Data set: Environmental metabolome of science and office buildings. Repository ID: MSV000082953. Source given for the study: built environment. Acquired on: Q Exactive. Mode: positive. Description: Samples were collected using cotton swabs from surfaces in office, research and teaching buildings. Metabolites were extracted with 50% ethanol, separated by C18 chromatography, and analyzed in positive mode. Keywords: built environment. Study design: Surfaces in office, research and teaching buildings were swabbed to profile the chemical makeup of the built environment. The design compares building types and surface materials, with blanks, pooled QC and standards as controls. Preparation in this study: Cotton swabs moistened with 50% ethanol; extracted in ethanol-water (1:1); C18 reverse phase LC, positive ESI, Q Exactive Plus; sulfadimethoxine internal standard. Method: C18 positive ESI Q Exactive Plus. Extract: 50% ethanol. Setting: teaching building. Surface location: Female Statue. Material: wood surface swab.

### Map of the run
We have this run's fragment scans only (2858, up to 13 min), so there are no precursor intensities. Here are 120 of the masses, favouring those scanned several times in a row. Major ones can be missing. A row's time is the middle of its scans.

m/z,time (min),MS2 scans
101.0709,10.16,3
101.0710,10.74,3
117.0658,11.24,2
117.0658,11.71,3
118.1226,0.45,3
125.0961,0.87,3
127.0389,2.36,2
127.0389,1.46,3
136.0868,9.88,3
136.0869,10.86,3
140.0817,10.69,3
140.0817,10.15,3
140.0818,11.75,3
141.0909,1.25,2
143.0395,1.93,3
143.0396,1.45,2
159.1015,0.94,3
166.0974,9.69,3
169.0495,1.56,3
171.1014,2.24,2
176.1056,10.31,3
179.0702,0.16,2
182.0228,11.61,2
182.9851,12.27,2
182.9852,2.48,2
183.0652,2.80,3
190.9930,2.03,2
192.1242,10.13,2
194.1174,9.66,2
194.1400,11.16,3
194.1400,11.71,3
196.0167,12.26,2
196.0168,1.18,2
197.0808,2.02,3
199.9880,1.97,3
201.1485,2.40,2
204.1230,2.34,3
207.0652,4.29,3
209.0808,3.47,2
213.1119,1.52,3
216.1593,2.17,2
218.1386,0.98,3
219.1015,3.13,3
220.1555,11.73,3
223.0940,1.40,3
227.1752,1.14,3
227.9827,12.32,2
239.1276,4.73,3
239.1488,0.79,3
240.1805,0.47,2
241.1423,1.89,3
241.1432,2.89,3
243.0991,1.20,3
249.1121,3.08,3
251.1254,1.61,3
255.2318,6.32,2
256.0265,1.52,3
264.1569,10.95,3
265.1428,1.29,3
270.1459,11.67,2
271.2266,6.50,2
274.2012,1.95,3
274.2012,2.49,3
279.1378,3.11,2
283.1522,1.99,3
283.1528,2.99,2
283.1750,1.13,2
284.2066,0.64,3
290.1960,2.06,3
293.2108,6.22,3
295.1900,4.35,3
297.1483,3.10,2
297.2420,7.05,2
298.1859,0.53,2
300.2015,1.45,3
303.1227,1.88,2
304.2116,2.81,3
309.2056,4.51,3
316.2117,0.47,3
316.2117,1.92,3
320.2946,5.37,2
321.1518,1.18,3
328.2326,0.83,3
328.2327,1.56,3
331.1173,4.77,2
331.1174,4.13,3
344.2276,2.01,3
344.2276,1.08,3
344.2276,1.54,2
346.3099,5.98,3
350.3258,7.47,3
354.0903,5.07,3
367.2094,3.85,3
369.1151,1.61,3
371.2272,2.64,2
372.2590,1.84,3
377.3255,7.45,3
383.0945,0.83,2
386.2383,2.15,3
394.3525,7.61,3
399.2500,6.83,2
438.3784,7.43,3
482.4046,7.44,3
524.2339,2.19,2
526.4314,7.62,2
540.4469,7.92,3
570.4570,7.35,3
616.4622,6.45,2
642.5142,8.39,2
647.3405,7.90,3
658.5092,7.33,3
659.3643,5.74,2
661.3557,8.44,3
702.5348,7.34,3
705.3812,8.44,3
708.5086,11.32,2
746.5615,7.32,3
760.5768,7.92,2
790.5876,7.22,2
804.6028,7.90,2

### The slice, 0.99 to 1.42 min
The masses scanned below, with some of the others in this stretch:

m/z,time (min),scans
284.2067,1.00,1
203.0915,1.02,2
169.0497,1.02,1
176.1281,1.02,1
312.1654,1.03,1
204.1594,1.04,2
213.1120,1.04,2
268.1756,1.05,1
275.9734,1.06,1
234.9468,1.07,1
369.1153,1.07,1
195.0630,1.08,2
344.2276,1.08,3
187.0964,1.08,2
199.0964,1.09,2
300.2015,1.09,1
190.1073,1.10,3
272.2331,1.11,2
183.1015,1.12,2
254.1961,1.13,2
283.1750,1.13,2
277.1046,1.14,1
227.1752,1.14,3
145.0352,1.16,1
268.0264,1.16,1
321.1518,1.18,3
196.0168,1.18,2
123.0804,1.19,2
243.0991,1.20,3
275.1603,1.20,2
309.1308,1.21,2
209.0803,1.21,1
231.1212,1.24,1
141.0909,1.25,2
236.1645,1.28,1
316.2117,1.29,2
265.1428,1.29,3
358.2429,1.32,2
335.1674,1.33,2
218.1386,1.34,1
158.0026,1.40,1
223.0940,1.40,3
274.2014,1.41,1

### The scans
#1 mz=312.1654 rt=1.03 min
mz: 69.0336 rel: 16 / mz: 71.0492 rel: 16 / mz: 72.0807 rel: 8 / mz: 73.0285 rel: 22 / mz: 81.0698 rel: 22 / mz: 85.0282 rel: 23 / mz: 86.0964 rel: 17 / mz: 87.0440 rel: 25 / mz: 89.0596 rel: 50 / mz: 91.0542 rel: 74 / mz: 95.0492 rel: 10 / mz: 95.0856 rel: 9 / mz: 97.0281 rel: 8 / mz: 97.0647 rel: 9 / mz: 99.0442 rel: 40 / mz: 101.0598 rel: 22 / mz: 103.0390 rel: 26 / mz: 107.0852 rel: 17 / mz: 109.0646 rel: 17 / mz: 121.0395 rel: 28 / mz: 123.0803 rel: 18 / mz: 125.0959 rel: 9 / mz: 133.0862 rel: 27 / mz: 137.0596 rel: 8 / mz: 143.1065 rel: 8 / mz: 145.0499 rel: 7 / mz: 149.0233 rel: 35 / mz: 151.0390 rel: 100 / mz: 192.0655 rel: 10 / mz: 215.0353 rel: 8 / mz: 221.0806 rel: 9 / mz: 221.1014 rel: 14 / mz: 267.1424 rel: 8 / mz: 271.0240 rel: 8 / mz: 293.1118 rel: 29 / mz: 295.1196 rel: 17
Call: Tentative composition C12H26NO8+. This ion alone may not settle the call. (p = 0.68).
Peaks: 69.0336 C4H5O+ | 71.0492 C4H7O+ | 72.0807 C4H10N+ | 73.0285 C3H5O2+ | 81.0698 C6H9+ | 85.0282 C4H5O2+ | 86.0964 C5H12N+ | 87.0440 C4H7O2+ | 89.0596 C4H9O2+ | 91.0542 C7H7+ | 95.0492 C6H7O+ | 95.0856 C7H11+ | 97.0281 C5H5O2+ | 97.0647 C6H9O+ | 99.0442 C5H7O2+ | 101.0598 C5H9O2+ | 103.0390 C4H7O3+ | 107.0852 C8H11+ | 109.0646 C7H9O+ | 123.0803 C8H11O+ | 125.0959 C8H13O+ | 133.0862 C6H13O3+ | 137.0596 C8H9O2+ | 143.1065 C8H15O2+ | 145.0499 C6H9O4+ | 149.0233 C8H5O3+ | 151.0390 C8H7O3+ | 221.1014 C9H17O6+ (loss of C3H9NO2)

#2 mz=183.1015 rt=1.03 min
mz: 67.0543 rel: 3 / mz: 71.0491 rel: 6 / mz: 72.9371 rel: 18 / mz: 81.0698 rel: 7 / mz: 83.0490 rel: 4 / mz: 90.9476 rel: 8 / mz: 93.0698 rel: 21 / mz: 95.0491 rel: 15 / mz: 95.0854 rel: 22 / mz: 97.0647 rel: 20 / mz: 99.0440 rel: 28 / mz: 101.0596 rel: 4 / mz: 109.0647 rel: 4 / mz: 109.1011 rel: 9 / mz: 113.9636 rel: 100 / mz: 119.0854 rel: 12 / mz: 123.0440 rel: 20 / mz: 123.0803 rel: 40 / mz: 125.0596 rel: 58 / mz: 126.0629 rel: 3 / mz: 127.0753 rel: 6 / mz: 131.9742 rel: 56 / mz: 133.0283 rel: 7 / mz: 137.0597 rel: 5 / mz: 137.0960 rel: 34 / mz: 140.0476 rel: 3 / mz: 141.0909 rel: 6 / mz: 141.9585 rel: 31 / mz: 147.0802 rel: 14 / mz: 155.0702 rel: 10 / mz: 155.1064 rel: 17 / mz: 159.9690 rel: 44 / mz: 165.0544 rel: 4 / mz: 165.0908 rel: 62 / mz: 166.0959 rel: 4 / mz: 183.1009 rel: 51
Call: Ion C10H15O3+, likely [M+H]+ of C10H14O3; structure open. (p = 0.79).
Peaks: 71.0491 C4H7O+ | 81.0698 C6H9+ | 93.0698 C7H9+ (loss of C3H6O3) | 95.0491 C6H7O+ (loss of C4H8O2) | 95.0854 C7H11+ (loss of C3H4O3) | 97.0647 C6H9O+ (loss of C4H6O2) | 99.0440 C5H7O2+ (loss of C5H8O) | 101.0596 C5H9O2+ (loss of C5H6O) | 109.1011 C8H13+ (loss of C2H2O3) | 119.0854 C9H11+ (loss of CH2O2 + H2O) | 123.0440 C7H7O2+ (loss of C3H8O) | 123.0803 C8H11O+ (loss of C2H4O2) | 125.0596 C7H9O2+ (loss of C3H6O) | 127.0753 C7H11O2+ (loss of C3H4O) | 137.0597 C8H9O2+ (loss of C2H6O) | 137.0960 C9H13O+ (loss of CH2O2) | 141.0909 C8H13O2+ (loss of C2H2O) | 147.0802 C10H11O+ (loss of 2 H2O) | 155.0702 C8H11O3+ (loss of C2H4) | 155.1064 C9H15O2+ (loss of CO) | 165.0908 C10H13O2+ (loss of H2O) | 183.1009 precursor

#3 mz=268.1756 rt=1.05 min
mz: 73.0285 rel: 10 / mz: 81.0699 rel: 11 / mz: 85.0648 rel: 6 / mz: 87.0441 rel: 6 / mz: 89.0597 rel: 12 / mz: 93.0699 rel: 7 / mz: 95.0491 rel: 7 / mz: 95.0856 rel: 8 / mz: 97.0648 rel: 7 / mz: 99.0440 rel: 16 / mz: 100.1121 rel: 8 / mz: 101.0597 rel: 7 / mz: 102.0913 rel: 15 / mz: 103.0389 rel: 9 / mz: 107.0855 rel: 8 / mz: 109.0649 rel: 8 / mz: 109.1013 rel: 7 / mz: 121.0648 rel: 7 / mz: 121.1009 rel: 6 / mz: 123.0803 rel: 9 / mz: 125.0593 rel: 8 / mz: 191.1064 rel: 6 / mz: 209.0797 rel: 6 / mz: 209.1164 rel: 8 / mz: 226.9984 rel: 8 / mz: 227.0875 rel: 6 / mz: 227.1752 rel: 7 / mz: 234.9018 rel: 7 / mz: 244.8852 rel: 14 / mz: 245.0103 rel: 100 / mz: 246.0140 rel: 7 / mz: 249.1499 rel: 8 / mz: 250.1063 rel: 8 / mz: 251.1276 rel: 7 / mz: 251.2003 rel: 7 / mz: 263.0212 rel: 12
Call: Tentative composition C11H26NO6+. This scan alone may not settle the call.

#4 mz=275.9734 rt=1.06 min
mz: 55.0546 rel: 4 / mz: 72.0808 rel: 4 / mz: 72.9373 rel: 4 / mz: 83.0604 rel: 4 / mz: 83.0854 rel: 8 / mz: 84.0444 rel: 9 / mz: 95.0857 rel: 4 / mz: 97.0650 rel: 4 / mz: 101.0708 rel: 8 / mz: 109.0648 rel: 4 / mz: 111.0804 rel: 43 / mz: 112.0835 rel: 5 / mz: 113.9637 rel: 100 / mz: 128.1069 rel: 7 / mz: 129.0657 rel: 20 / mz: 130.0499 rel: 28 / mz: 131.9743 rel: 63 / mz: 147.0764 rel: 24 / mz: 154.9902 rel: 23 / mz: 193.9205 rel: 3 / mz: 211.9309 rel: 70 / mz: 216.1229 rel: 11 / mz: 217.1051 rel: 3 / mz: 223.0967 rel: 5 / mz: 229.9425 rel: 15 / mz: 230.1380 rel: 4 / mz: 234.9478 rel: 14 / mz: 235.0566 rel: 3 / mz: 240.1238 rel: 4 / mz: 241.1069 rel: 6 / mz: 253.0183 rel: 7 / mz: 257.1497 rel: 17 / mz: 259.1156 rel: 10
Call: Likely inorganic or metal-containing ion. (p = 0.80)

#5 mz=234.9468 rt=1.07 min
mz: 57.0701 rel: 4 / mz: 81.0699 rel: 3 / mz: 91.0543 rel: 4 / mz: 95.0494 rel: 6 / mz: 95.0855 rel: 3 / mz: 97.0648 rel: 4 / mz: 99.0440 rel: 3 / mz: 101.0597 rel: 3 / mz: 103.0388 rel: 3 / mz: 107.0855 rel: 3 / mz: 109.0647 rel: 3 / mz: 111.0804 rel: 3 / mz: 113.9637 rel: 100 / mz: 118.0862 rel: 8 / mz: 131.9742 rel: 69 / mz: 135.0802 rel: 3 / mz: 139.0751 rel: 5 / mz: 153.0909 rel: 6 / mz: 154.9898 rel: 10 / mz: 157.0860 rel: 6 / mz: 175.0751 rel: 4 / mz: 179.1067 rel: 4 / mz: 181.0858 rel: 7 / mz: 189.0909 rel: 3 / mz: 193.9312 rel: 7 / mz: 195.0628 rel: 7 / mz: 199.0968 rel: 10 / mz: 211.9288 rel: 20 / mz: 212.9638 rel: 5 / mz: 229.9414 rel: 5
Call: Reads as iron adduct ion (FeC4H7N2O4S+). (p = 0.63)

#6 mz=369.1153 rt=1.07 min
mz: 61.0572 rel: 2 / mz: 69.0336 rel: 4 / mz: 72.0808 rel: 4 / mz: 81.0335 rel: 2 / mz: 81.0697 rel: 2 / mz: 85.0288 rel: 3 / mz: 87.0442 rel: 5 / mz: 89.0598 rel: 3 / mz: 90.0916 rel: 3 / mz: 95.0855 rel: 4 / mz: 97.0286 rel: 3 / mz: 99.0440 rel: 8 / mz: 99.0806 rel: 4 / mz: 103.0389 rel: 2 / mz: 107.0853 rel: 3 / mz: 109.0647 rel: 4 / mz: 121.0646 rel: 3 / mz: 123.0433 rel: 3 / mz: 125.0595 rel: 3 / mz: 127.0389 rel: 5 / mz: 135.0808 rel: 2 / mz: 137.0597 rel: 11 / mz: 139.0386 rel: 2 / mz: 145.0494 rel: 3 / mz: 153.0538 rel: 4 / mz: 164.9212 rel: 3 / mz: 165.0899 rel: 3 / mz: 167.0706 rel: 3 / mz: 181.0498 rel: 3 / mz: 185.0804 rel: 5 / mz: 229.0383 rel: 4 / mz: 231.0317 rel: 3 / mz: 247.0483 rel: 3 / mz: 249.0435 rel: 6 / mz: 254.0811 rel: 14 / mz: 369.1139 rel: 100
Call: Tentative composition C15H22NaO9+. This scan alone may not settle the call. (p = 0.75).
Structure candidates for C15H22O9 [M+Na]+, most likely first: aucubin, OCC1=CC(O)C2C=COC(OC3OC(CO)C(O)C(O)C3O)C12 18% | other 82%
Peaks: 69.0336 C4H5O+ | 81.0335 C5H5O+ | 81.0697 C6H9+ | 85.0288 C4H5O2+ | 87.0442 C4H7O2+ | 89.0598 C4H9O2+ | 95.0855 C7H11+ | 97.0286 C5H5O2+ | 99.0440 C5H7O2+ | 99.0806 C6H11O+ | 103.0389 C4H7O3+ | 107.0853 C8H11+ | 109.0647 C7H9O+ | 121.0646 C8H9O+ | 123.0433 C7H7O2+ | 125.0595 C7H9O2+ | 127.0389 C6H7O3+ | 135.0808 C9H11O+ | 137.0597 C8H9O2+ | 139.0386 C7H7O3+ | 145.0494 C6H9O4+ | 153.0538 C8H9O3+ | 165.0899 C10H13O2+ | 167.0706 C9H11O3+ | 181.0498 C9H9O4+ | 185.0804 C9H13O4+ | 369.1139 precursor

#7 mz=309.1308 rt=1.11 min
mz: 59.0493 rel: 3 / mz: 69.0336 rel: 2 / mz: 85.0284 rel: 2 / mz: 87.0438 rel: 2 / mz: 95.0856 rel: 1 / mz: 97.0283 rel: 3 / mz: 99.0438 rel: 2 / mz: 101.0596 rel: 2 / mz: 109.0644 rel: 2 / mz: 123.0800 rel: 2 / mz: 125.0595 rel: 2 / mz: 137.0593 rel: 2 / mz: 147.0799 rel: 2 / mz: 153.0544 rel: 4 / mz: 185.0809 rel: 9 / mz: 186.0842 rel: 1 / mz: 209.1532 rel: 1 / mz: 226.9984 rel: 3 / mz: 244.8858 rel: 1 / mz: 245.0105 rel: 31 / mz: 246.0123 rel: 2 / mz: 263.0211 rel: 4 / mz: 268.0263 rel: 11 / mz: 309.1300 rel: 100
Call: Tentative composition C14H22NaO6+. This ion alone may not settle the call.

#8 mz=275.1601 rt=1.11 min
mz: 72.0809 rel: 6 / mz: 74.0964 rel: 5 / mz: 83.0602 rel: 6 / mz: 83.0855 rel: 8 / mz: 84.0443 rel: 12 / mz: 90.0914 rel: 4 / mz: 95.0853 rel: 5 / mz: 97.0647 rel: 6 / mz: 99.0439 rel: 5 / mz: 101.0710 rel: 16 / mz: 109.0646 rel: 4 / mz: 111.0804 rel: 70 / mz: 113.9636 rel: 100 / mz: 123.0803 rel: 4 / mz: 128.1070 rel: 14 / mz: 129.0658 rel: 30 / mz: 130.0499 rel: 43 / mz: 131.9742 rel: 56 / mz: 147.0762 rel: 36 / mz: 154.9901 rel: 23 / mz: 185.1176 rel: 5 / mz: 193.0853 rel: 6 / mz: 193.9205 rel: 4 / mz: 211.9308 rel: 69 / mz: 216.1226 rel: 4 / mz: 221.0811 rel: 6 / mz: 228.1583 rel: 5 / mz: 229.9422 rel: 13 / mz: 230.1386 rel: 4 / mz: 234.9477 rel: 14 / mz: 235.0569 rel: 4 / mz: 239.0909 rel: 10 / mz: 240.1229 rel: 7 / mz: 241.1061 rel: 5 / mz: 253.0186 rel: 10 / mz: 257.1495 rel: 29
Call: Ion C12H23N2O5+, likely [M+H]+ of C12H22N2O5; structure open.

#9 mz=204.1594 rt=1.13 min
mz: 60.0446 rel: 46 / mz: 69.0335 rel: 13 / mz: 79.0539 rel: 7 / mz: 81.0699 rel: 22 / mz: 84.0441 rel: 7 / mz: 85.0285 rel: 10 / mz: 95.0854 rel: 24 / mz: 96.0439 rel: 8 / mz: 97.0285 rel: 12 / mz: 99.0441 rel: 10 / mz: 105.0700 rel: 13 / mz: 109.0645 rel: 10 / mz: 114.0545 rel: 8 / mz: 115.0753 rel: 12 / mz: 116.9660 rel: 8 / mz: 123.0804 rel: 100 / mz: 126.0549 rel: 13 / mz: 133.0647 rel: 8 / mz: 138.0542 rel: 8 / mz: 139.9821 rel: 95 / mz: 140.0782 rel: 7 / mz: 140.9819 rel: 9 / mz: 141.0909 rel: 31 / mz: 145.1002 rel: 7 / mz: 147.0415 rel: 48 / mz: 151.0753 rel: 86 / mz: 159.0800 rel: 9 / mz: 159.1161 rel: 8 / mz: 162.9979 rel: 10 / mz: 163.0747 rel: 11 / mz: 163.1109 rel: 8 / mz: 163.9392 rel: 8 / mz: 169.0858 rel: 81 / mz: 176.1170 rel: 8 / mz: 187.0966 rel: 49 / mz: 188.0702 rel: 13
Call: Tentative composition C10H22NO3+. This scan alone may not settle the call. Some main peaks are unassigned, so the spectrum may be mixed.

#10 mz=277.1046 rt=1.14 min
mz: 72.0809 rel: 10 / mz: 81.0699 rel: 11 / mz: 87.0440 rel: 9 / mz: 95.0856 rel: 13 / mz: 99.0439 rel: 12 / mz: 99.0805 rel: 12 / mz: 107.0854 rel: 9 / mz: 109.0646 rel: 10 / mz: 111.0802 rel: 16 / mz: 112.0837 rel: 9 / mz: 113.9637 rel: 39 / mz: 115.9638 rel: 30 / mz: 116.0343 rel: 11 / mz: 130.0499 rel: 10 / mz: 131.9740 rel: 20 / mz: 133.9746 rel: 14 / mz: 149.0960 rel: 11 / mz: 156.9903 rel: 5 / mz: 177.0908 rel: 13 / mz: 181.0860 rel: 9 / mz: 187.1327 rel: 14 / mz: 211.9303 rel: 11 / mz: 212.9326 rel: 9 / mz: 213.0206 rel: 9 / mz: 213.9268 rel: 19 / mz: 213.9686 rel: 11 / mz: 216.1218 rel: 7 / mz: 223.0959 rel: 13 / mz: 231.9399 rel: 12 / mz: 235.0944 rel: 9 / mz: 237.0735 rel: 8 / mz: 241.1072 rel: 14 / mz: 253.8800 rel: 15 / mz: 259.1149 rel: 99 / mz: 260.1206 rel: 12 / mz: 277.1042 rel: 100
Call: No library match. No formula scored well. Low-mass fragments fit 149.0960 C10H13O+, 130.0499 C5H8NO3+, 116.0343 C4H6NO3+, 111.0802 C7H11O+, 109.0646 C7H9O+, 107.0854 C8H11+, 99.0805 C6H11O+, 99.0439 C5H7O2+, 95.0856 C7H11+, 87.0440 C4H7O2+, 81.0699 C6H9+, 72.0809 C4H10N+.

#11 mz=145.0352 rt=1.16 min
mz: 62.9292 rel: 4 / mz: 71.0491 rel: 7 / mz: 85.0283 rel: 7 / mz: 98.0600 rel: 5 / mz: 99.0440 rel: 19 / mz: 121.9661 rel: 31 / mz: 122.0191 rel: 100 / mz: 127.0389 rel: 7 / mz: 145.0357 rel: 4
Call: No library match. No formula scored well. Low-mass fragments fit 99.0440 C5H7O2+, 85.0283 C4H5O2+, 71.0491 C4H7O+.

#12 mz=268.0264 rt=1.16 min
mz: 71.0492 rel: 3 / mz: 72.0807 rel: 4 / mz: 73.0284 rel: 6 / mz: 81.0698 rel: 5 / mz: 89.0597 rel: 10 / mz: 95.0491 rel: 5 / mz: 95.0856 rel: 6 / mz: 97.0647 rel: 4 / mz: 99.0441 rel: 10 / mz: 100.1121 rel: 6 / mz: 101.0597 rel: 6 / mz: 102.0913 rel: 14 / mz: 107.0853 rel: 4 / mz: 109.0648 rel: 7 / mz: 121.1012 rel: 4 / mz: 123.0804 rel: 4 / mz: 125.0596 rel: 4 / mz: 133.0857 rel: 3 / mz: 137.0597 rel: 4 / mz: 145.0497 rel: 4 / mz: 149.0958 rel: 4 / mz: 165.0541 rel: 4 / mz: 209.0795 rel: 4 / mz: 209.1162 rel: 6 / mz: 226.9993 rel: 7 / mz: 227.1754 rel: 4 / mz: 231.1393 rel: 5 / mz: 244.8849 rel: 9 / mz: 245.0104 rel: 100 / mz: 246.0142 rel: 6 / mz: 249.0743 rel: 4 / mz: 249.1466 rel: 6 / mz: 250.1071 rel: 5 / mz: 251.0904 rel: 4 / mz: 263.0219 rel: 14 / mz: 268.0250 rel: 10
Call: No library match. No formula scored well. Low-mass fragments fit 109.0648 C7H9O+, 99.0441 C5H7O2+, 73.0284 C3H5O2+.

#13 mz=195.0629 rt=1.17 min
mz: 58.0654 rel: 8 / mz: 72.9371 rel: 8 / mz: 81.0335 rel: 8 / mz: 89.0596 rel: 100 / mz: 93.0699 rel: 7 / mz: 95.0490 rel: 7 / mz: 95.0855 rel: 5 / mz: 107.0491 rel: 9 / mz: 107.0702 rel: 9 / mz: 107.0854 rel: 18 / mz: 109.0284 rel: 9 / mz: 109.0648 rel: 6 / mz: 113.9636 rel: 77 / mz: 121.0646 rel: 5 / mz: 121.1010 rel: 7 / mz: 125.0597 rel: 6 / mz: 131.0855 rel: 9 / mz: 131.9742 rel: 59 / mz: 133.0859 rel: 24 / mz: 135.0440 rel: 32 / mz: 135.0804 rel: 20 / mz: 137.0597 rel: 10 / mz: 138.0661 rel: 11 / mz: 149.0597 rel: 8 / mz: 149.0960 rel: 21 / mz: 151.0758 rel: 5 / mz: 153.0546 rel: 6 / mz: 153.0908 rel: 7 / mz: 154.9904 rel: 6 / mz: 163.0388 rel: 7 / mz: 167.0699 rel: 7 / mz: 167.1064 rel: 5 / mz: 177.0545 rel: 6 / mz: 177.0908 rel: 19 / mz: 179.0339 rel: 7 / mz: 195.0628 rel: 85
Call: Tentative composition C8H12NaO4+. This scan alone may not settle the call.

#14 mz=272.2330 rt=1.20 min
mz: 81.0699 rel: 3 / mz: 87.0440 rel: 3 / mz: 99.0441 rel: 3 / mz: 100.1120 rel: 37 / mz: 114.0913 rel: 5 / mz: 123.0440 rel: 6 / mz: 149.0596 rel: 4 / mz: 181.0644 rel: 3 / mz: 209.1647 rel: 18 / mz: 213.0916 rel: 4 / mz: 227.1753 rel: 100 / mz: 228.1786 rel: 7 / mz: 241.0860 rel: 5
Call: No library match. Candidate ion formulas, none certain: C14H30N3O2+, score 0.33. Mass differences fit C2H7N to 227.1753. Low-mass fragments fit 100.1120 C6H14N+.

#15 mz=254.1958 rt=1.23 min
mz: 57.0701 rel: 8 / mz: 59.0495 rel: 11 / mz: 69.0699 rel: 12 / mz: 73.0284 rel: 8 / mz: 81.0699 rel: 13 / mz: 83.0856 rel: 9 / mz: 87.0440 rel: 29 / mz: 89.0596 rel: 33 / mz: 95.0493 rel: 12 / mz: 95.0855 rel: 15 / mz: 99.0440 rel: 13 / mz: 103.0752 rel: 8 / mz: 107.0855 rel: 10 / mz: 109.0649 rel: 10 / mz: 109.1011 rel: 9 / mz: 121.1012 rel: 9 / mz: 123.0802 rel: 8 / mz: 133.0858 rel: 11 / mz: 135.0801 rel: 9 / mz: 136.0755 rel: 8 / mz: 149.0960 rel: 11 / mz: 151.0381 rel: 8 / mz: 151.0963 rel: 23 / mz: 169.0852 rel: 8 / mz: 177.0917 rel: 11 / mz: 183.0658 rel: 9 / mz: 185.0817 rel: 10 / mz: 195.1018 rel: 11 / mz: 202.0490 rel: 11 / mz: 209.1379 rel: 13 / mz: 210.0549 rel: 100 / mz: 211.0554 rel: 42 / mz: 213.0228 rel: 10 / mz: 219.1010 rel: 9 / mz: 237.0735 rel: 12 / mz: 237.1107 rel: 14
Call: Tentative composition C11H28NO5+. This scan alone may not settle the call.

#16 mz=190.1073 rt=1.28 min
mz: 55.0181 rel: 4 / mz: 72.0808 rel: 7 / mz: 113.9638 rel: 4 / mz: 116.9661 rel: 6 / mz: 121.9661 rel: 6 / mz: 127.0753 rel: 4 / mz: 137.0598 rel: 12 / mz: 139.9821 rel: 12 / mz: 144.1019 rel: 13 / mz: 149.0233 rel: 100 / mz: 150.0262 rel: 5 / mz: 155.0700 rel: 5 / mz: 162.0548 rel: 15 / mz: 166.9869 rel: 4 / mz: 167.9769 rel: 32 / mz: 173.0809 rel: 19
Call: Ion C8H16NO4+, likely [M+NH4]+ of C8H12O4; structure open. Some main peaks are unassigned, so the spectrum may be mixed.

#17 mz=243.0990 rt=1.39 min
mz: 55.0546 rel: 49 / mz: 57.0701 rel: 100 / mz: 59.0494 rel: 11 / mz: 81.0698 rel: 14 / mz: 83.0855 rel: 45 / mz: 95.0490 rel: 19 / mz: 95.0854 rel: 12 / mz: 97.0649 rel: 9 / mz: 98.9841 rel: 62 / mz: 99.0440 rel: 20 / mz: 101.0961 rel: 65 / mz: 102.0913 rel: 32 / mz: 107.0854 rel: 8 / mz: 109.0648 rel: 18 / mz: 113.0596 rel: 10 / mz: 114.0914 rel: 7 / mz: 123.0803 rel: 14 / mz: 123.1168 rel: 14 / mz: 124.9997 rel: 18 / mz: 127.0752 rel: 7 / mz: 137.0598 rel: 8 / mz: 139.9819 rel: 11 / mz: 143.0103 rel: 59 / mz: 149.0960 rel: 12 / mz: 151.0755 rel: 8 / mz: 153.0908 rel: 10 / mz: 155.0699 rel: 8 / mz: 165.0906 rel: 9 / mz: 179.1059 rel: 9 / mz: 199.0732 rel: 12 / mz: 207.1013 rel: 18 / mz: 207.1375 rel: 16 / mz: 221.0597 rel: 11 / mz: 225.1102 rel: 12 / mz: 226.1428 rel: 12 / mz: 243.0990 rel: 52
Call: [M+H]+ of C8H19O6P; best candidate, uncertain: 2-butoxyethyl 2-hydroxyethyl hydrogen phosphate, CCCCOCCOP(=O)(O)OCCO. (p = 0.69). Class: Organic phosphoric acids and derivatives.
Structure candidates for C8H19O6P [M+H]+, most likely first: 2-butoxyethyl 2-hydroxyethyl hydrogen phosphate, CCCCOCCOP(=O)(O)OCCO 69% | 2-(2-butoxyethoxy)ethyl dihydrogen phosphate, CCCCOCCOCCOP(=O)(O)O 5% | other 26%
Peaks: 55.0546 C4H7+ | 57.0701 C4H9+ | 59.0494 C3H7O+ | 81.0698 C6H9+ | 83.0855 C6H11+ | 95.0490 C6H7O+ | 95.0854 C7H11+ | 97.0649 C6H9O+ | 98.9841 H4O4P+ | 99.0440 C5H7O2+ | 101.0961 C6H13O+ | 107.0854 C8H11+ | 109.0648 C7H9O+ | 113.0596 C6H9O2+ | 123.0803 C8H11O+ | 124.9997 C2H6O4P+ | 127.0752 C7H11O2+ | 137.0598 C8H9O2+ | 143.0103 C2H8O5P+ | 155.0699 C8H11O3+ | 199.0732 C6H16O5P+ (loss of C2H4O) | 243.0990 precursor

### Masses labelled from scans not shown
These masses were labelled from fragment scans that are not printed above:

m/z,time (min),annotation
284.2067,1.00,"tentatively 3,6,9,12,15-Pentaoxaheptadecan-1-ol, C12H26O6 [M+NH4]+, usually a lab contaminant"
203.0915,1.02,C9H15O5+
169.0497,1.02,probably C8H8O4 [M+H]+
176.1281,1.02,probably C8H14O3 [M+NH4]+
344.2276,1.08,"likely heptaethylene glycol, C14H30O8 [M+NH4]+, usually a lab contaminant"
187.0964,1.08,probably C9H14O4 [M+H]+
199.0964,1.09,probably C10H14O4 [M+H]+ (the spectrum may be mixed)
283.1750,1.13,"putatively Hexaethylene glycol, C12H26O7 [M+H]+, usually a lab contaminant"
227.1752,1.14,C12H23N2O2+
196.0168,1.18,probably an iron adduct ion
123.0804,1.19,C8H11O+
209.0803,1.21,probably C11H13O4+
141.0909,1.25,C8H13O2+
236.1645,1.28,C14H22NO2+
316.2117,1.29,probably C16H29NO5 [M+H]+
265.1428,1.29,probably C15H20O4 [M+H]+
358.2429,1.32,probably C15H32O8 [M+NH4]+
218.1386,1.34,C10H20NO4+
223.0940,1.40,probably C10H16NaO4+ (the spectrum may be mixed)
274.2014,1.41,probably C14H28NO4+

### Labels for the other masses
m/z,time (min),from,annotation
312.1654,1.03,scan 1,tentatively C12H26NO8+
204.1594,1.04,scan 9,tentatively C10H22NO3+ (the spectrum may be mixed)
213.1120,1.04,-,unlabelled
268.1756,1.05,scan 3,tentatively C11H26NO6+
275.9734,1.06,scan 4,probably an inorganic or metal-containing ion
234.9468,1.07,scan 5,probably an iron adduct ion
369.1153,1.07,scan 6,tentatively C15H22NaO9+
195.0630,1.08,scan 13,tentatively C8H12NaO4+
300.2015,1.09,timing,"probably [M+NH4]+ of the molecule that gives 283.1750 (putatively Hexaethylene glycol), usually a lab contaminant"
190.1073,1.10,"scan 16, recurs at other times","probably C8H12O4 [M+NH4]+ (the spectrum may be mixed) (perhaps background, or a peak's tail)"
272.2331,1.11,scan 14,unlabelled
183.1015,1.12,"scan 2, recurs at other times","probably C10H14O3 [M+H]+ (perhaps background, or a peak's tail)"
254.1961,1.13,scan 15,tentatively C11H28NO5+
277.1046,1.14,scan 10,unlabelled
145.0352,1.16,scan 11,unlabelled
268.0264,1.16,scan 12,unlabelled
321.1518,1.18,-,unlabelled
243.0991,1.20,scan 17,"tentatively 2-butoxyethyl 2-hydroxyethyl hydrogen phosphate, C8H19O6P [M+H]+, usually a lab contaminant"
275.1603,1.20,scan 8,probably C12H22N2O5 [M+H]+
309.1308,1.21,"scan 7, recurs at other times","tentatively C14H22NaO6+ (perhaps background, or a peak's tail)"
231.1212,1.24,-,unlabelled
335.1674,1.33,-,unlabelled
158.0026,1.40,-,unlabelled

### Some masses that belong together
- At 1.13 min, 2 masses probably come from one molecule, putatively Hexaethylene glycol (C12H26O7), usually a lab contaminant: 283.1750 [M+H]+ and 300.2015 [M+NH4]+.